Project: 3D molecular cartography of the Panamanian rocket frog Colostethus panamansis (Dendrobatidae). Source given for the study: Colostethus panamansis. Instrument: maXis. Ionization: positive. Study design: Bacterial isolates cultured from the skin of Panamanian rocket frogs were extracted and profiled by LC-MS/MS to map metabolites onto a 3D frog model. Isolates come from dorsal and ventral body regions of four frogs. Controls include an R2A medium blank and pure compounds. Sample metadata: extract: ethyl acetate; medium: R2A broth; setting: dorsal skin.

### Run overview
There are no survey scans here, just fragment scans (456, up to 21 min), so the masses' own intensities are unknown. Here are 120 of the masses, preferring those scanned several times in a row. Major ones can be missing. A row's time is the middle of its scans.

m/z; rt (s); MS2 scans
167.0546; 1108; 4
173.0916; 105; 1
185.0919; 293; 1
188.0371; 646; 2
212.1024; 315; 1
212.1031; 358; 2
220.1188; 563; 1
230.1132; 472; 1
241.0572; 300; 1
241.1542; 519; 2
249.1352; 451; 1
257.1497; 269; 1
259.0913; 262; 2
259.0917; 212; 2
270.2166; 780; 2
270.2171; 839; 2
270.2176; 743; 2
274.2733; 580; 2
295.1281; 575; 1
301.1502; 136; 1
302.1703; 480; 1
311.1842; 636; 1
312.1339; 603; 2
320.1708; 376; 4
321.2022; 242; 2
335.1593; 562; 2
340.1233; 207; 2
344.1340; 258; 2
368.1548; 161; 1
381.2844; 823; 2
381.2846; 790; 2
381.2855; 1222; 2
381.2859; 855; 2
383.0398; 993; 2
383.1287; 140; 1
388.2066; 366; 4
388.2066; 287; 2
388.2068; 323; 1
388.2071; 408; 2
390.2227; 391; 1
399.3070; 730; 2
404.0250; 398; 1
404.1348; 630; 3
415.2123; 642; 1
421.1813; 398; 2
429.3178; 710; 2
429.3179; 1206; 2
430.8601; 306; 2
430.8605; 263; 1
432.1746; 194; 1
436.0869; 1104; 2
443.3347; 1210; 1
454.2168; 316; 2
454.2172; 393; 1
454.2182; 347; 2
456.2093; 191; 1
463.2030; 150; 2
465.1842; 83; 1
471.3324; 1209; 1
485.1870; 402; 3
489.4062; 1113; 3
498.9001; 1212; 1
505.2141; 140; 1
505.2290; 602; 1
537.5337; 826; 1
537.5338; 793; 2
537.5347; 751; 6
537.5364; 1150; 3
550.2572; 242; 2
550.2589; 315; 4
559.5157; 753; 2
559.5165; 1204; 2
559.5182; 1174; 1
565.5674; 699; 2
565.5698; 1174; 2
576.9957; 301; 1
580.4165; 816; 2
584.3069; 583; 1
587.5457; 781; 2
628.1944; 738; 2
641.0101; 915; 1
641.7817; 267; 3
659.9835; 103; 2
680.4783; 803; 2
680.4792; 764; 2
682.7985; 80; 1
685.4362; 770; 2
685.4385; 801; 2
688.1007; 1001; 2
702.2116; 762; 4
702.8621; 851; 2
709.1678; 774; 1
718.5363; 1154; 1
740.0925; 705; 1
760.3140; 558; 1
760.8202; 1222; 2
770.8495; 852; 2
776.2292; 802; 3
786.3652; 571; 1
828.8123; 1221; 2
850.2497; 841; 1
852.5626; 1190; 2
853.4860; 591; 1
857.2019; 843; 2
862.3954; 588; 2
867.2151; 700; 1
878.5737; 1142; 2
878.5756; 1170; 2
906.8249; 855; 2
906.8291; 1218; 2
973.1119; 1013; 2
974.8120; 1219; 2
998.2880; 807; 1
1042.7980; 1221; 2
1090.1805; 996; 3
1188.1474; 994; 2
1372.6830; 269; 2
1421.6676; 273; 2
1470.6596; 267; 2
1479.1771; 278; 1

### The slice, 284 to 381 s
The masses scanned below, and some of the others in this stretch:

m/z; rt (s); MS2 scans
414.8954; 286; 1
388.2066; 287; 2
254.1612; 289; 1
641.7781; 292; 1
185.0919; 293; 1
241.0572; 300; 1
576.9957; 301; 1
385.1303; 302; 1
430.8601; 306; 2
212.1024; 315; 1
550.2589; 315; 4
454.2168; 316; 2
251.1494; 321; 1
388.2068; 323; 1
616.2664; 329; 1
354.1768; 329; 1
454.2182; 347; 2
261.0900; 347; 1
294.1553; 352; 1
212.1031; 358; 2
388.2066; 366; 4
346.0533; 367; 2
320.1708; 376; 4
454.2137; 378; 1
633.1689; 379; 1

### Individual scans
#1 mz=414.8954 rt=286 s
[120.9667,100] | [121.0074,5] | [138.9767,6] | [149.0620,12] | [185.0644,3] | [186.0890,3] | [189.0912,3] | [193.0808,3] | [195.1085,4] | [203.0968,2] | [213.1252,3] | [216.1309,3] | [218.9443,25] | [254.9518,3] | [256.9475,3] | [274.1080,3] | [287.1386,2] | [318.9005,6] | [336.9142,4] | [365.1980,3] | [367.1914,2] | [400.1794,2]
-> Likely inorganic or metal-containing ion. A better scan would help confirm this. Estimated probability 0.57.

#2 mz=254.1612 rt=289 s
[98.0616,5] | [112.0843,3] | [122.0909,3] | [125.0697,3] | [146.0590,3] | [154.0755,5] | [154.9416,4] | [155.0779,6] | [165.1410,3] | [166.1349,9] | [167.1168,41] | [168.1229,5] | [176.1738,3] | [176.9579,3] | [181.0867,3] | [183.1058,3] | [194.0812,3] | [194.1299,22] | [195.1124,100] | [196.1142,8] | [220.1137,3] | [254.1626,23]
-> Tentatively Verpacamide A, NC(N)=NCCCC1NC(=O)C2CCCN2C1=O or a related isomer (C11H19N5O2, [M+H]+). Estimated probability 0.51.
Fragment ions: 98.0616 = C5H8NO+ | 166.1349 = C9H16N3+ | 167.1168 = C9H15N2O+ | 194.1299 = C10H16N3O+ | 195.1124 = C10H15N2O2+ | 254.1626 = precursor
Possible structures for C11H19N5O2 [M+H]+ (probability): 0.38 Verpacamide A, NC(N)=NCCCC1NC(=O)C2CCCN2C1=O | 0.62 something else

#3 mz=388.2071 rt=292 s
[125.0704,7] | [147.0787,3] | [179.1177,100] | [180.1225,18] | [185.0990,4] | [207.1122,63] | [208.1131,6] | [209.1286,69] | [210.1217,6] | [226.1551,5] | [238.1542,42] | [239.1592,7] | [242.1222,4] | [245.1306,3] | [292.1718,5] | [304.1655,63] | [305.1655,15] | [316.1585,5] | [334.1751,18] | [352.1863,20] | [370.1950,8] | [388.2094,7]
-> Neutral losses: 2 H2O to 352.1863, 3 H2O to 334.1751. Tentative formulas, best first: C17H30N3O7+, score 0.48. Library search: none.

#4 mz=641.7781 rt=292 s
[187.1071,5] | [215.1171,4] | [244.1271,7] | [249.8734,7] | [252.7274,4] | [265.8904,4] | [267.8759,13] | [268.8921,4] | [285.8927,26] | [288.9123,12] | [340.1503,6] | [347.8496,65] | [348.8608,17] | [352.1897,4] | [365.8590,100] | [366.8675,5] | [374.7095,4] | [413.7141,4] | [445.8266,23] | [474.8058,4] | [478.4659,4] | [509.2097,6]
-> Likely inorganic or metal-containing ion. Estimated probability 0.80.

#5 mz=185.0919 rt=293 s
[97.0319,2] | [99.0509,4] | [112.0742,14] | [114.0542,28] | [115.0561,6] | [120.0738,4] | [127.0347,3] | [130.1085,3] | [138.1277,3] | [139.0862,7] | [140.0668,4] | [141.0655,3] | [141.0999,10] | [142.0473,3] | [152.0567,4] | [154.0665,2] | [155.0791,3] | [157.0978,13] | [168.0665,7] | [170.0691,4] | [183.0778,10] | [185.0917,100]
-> Ion C8H13N2O3+, likely [M+H]+ of C8H12N2O3; structure open. Estimated probability 0.80.
Fragment ions: 112.0742 = C6H10NO+ | 114.0542 = C5H8NO2+ | 139.0862 = C7H11N2O+ | 141.0655 = C6H9N2O2+ | 157.0978 = C7H13N2O2+ | 168.0665 = C8H10NO3+ | 185.0917 = precursor

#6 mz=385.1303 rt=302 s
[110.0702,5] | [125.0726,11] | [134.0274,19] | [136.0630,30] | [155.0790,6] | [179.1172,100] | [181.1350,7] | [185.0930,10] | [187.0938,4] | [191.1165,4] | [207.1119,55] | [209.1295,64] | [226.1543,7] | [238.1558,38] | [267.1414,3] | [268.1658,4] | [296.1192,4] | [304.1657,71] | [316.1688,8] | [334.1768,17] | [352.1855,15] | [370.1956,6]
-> [M+H]+ of C14H20N6O5S, probably S-adenosylhomocysteine, Nc1ncnc2c1ncn2C1OC(CSCCC(N)C(=O)O)C(O)C1O. Estimated probability 0.72.
Fragment ions: 110.0702 = C5H8N3+ | 125.0726 = C6H9N2O+ | 134.0274 = C4H8NO2S+ (*SCCC(N)C(=O)O) | 179.1172 = C10H15N2O+ | 181.1350 = C10H17N2O+ | 185.0930 = C8H13N2O3+ | 207.1119 = C11H15N2O2+ | 226.1543 = C11H20N3O2+ | 238.1558 = C12H20N3O2+
Possible structures for C14H20N6O5S [M+H]+ (probability): 0.72 S-adenosylhomocysteine, Nc1ncnc2c1ncn2C1OC(CSCCC(N)C(=O)O)C(O)C1O | 0.28 something else

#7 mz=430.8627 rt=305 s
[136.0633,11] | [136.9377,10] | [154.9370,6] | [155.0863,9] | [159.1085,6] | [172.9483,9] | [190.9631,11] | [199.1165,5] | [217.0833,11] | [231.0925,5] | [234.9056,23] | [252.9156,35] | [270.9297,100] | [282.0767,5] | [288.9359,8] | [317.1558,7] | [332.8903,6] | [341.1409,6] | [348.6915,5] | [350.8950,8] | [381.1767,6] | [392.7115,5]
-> Likely inorganic or metal-containing ion. A better scan would help confirm this. Estimated probability 0.68.

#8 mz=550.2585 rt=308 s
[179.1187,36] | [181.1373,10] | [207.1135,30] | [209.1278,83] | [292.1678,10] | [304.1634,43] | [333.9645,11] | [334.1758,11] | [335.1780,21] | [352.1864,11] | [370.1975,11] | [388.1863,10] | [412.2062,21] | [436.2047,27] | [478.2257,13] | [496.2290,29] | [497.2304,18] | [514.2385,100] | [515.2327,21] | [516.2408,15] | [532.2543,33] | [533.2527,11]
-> Neutral losses: 2 H2O to 514.2385, 3 H2O to 496.2290, C6H12O6 to 370.1975. No confident formula. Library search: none.

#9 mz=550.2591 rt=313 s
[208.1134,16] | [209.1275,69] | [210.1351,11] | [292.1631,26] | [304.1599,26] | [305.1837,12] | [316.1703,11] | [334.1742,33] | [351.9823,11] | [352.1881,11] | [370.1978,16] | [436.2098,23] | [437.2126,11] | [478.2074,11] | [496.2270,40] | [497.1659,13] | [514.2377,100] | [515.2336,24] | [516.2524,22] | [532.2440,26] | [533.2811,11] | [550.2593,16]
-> Neutral losses: H2O to 532.2440, 2 H2O to 514.2377, 3 H2O to 496.2270, C6H12O6 to 370.1978. No confident formula. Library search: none.

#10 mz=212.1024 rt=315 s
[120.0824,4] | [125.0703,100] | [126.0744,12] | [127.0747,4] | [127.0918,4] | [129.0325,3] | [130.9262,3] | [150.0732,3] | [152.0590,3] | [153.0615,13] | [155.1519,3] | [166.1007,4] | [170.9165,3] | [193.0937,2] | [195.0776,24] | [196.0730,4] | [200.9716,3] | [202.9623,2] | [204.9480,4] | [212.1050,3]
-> Ion C9H14N3O3+, likely [M+H]+ of C9H13N3O3; structure open. Estimated probability 0.89.
Fragment ions: 120.0824 = C8H10N+ | 125.0703 = C6H9N2O+ | 195.0776 = C9H11N2O3+ | 196.0730 = C8H10N3O3+ | 212.1050 = precursor
Possible structures for C9H13N3O3 [M+H]+ (probability): 0.06 NC(=O)CC1NC(=O)C2CCCN2C1=O (in silico) | 0.04 2-amino-3-(4,6-dimethyl-2-oxopyrimidin-1-yl)propanoic acid, Cc1cc(C)n(CC(N)C(=O)O)c(=O)n1 | 0.90 something else

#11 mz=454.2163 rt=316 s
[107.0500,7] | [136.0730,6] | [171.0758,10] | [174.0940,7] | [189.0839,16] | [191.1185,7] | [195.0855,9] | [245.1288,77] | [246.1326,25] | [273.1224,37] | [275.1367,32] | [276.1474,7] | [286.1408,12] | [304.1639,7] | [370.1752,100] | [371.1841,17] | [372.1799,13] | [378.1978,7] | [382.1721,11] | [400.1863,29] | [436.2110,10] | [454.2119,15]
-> Neutral losses: 3 H2O to 400.1863. Tentative formulas, best first: C25H32N3O3S+, score 0.20. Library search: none.

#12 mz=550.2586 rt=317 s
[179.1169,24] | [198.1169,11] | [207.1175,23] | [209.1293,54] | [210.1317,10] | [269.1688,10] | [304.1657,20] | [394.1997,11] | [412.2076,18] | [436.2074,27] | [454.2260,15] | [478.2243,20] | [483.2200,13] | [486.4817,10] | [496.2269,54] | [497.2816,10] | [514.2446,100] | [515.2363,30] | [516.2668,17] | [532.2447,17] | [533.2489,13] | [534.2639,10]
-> Neutral losses: H2O to 532.2447, H2S to 516.2668, 3 H2O to 496.2269. No confident formula. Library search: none.

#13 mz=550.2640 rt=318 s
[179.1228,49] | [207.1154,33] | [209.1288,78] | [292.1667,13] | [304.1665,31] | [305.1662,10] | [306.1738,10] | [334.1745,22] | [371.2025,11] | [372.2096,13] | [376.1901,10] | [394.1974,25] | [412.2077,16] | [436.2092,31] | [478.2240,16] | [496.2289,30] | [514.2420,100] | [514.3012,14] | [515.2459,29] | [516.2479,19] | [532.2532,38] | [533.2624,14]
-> Neutral losses: H2O to 532.2532, 2 H2O to 514.2420, 3 H2O to 496.2289. No confident formula. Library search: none.

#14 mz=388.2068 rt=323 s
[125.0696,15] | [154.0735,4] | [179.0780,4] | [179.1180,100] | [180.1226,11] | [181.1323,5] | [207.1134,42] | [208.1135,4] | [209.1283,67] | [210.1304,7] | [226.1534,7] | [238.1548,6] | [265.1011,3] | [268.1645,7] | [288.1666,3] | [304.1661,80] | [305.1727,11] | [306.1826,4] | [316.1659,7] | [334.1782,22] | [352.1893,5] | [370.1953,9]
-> Tentative formulas, best first: C17H30N3O7+, score 0.43. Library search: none.

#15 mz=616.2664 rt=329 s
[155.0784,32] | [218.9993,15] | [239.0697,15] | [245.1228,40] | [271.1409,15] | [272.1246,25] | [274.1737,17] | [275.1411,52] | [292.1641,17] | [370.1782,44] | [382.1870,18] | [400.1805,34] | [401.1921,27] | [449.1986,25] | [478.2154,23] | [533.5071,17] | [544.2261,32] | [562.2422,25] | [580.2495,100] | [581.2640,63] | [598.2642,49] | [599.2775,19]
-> Neutral losses: 2 H2O to 580.2495, C12H20O10 to 292.1641. No confident formula. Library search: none.

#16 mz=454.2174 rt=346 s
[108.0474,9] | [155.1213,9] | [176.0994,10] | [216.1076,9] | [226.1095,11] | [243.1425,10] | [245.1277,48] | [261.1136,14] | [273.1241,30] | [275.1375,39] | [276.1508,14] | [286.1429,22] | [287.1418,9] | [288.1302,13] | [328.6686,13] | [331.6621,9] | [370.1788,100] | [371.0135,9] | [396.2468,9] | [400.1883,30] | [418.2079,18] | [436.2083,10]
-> Neutral losses: H2O to 436.2083, 3 H2O to 400.1883. Tentative formulas, best first: C25H32N3O3S+, score 0.39. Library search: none.

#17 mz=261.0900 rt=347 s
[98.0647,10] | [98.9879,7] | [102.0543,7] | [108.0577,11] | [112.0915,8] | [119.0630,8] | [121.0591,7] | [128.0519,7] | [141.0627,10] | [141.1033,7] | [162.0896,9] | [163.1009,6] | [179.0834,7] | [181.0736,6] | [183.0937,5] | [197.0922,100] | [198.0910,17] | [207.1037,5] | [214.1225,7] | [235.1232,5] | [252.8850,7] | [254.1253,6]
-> Fragments with one fitting formula: 102.0543 C4H8NO2+. Tentative formulas, best first: C10H17N2O4S+, score 0.18. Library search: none.

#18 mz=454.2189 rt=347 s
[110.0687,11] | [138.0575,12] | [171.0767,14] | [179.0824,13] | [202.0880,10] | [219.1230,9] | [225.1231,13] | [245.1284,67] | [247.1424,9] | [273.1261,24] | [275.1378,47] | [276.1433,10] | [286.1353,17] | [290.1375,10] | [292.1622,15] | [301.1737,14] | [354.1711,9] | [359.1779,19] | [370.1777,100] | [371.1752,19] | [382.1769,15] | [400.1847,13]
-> Neutral losses: 3 H2O to 400.1847, C6H10O5 to 292.1622. Tentative formulas, best first: C21H32N3O8+, score 0.12. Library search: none.

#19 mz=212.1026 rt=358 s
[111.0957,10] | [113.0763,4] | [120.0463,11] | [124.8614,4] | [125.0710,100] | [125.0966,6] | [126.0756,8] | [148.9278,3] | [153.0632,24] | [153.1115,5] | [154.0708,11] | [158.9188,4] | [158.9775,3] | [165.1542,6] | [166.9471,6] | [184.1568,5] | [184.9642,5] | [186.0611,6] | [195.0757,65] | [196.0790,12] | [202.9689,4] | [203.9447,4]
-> Ion C9H14N3O3+, likely [M+H]+ of C9H13N3O3; structure open. A better scan would help confirm this. Estimated probability 0.71.
Fragment ions: 120.0463 = C7H6NO+ | 125.0710 = C6H9N2O+ | 125.0966 = C8H13O+ | 195.0757 = C9H11N2O3+

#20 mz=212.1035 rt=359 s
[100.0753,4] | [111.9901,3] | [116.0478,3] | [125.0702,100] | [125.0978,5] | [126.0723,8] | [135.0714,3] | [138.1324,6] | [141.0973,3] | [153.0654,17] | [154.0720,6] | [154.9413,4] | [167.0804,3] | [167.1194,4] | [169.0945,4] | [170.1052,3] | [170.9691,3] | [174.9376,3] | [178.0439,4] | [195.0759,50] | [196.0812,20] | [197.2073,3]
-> Ion C9H14N3O3+, likely [M+H]+ of C9H13N3O3; structure open. Estimated probability 0.89.
Fragment ions: 100.0753 = C5H10NO+ | 125.0702 = C6H9N2O+ | 125.0978 = C8H13O+ | 153.0654 = C7H9N2O2+ | 195.0759 = C9H11N2O3+
Possible structures for C9H13N3O3 [M+H]+ (probability): 0.06 NC(=O)CC1NC(=O)C2CCCN2C1=O (in silico) | 0.04 2-amino-3-(4,6-dimethyl-2-oxopyrimidin-1-yl)propanoic acid, Cc1cc(C)n(CC(N)C(=O)O)c(=O)n1 | 0.90 something else

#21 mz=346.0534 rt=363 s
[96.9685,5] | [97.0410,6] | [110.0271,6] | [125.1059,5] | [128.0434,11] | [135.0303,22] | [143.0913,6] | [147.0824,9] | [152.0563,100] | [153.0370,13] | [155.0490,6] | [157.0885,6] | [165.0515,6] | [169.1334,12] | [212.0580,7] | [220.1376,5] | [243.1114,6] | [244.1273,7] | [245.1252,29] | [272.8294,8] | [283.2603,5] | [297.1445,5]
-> Tentative composition C10H13N5O7P+. Estimated probability 0.63. Class: Purine nucleotides.
Fragment ions: 96.9685 = H2O4P+ | 125.1059 = C7H13N2+

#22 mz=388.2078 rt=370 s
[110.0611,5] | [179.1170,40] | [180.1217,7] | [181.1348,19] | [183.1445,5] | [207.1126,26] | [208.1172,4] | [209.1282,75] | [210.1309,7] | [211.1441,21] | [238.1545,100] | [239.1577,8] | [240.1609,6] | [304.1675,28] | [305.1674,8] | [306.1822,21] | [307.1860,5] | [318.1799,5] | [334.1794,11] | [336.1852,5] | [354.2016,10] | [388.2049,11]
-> Tentative formulas, best first: C17H30N3O7+, score 0.49. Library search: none.

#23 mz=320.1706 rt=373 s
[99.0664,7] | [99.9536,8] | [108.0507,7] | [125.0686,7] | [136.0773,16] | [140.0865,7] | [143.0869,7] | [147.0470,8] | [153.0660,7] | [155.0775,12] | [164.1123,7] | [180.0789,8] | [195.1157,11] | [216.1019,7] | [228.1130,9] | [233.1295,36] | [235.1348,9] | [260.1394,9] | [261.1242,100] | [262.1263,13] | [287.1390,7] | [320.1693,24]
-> Tentatively N=C(N)NCCCC1NC(=O)C(Cc2ccc(O)cc2)NC1=O or a related isomer (C15H21N5O3, [M+H]+). A better scan would help confirm this. Estimated probability 0.62.
Fragment ions: 136.0773 = C8H10NO+ | 143.0869 = C11H11+ | 153.0660 = C7H9N2O2+ | 216.1019 = C13H14NO2+ | 228.1130 = C13H14N3O+ | 233.1295 = C13H17N2O2+ | 260.1394 = C14H18N3O2+ | 261.1242 = C14H17N2O3+ | 320.1693 = precursor

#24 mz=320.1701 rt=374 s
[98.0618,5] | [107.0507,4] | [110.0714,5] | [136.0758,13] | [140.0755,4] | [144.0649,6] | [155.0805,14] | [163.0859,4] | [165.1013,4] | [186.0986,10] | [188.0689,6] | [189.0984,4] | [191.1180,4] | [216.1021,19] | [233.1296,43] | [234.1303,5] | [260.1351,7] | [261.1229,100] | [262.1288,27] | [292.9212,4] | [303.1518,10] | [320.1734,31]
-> Tentatively N=C(N)NCCCC1NC(=O)C(Cc2ccc(O)cc2)NC1=O or a related isomer (C15H21N5O3, [M+H]+). Estimated probability 0.64.
Fragment ions: 98.0618 = C5H8NO+ | 107.0507 = C7H7O+ | 110.0714 = C5H8N3+ | 136.0758 = C8H10NO+ | 144.0649 = C6H10NO3+ | 155.0805 = C7H11N2O2+ | 163.0859 = C9H11N2O+ | 186.0986 = C6H12N5O2+ | 189.0984 = C6H13N4O3+ | 216.1021 = C13H14NO2+ | 233.1296 = C13H17N2O2+ | 261.1229 = C14H17N2O3+ | 320.1734 = precursor

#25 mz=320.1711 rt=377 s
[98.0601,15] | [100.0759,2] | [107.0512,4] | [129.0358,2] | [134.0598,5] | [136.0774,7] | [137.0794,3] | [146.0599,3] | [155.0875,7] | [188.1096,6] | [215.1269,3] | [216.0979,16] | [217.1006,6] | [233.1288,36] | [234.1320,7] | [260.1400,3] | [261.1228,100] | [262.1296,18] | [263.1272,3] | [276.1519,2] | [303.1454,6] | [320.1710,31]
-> Tentatively N=C(N)NCCCC1NC(=O)C(Cc2ccc(O)cc2)NC1=O or a related isomer (C15H21N5O3, [M+H]+). Estimated probability 0.65.
Fragment ions: 98.0601 = C5H8NO+ | 134.0598 = C8H8NO+ | 136.0774 = C8H10NO+ | 233.1288 = C13H17N2O2+ | 261.1228 = C14H17N2O3+ | 262.1296 = C12H16N5O2+ | 303.1454 = C15H19N4O3+ | 320.1710 = precursor

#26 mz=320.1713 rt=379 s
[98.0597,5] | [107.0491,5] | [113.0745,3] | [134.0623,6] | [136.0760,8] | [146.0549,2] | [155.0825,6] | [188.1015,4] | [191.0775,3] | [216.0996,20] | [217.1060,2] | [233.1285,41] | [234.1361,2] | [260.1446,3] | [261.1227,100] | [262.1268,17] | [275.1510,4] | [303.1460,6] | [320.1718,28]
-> Tentatively N=C(N)NCCCC1NC(=O)C(Cc2ccc(O)cc2)NC1=O or a related isomer (C15H21N5O3, [M+H]+). Estimated probability 0.66.
Fragment ions: 98.0597 = C5H8NO+ | 107.0491 = C7H7O+ | 136.0760 = C8H10NO+ | 155.0825 = C7H11N2O2+ | 233.1285 = C13H17N2O2+ | 261.1227 = C14H17N2O3+ | 303.1460 = C15H19N4O3+ | 320.1718 = precursor

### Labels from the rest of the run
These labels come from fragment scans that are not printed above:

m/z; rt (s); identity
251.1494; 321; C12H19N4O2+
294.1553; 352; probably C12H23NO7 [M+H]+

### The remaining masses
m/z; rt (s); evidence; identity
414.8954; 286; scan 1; probably an inorganic or metal-containing ion
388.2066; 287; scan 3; unlabelled
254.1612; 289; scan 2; tentatively Verpacamide A or an isomer, C11H19N5O2 [M+H]+
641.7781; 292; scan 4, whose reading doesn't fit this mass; unlabelled
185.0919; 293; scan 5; probably C8H12N2O3 [M+H]+
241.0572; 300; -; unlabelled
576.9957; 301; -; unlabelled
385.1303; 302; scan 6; likely S-adenosylhomocysteine, C14H20N6O5S [M+H]+
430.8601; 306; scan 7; probably an inorganic or metal-containing ion
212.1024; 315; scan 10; probably C9H13N3O3 [M+H]+
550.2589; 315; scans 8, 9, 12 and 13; unlabelled
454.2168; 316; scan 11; unlabelled
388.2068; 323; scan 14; unlabelled
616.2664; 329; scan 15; unlabelled
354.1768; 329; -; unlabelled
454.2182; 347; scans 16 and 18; unlabelled
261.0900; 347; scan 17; unlabelled
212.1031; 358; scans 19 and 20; probably C9H13N3O3 [M+H]+
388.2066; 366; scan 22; unlabelled
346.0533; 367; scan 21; tentatively C10H13N5O7P+
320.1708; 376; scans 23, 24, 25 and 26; tentatively N=C(N)NCCCC1NC(=O)C(Cc2ccc(O)cc2)NC1=O or an isomer, C15H21N5O3 [M+H]+
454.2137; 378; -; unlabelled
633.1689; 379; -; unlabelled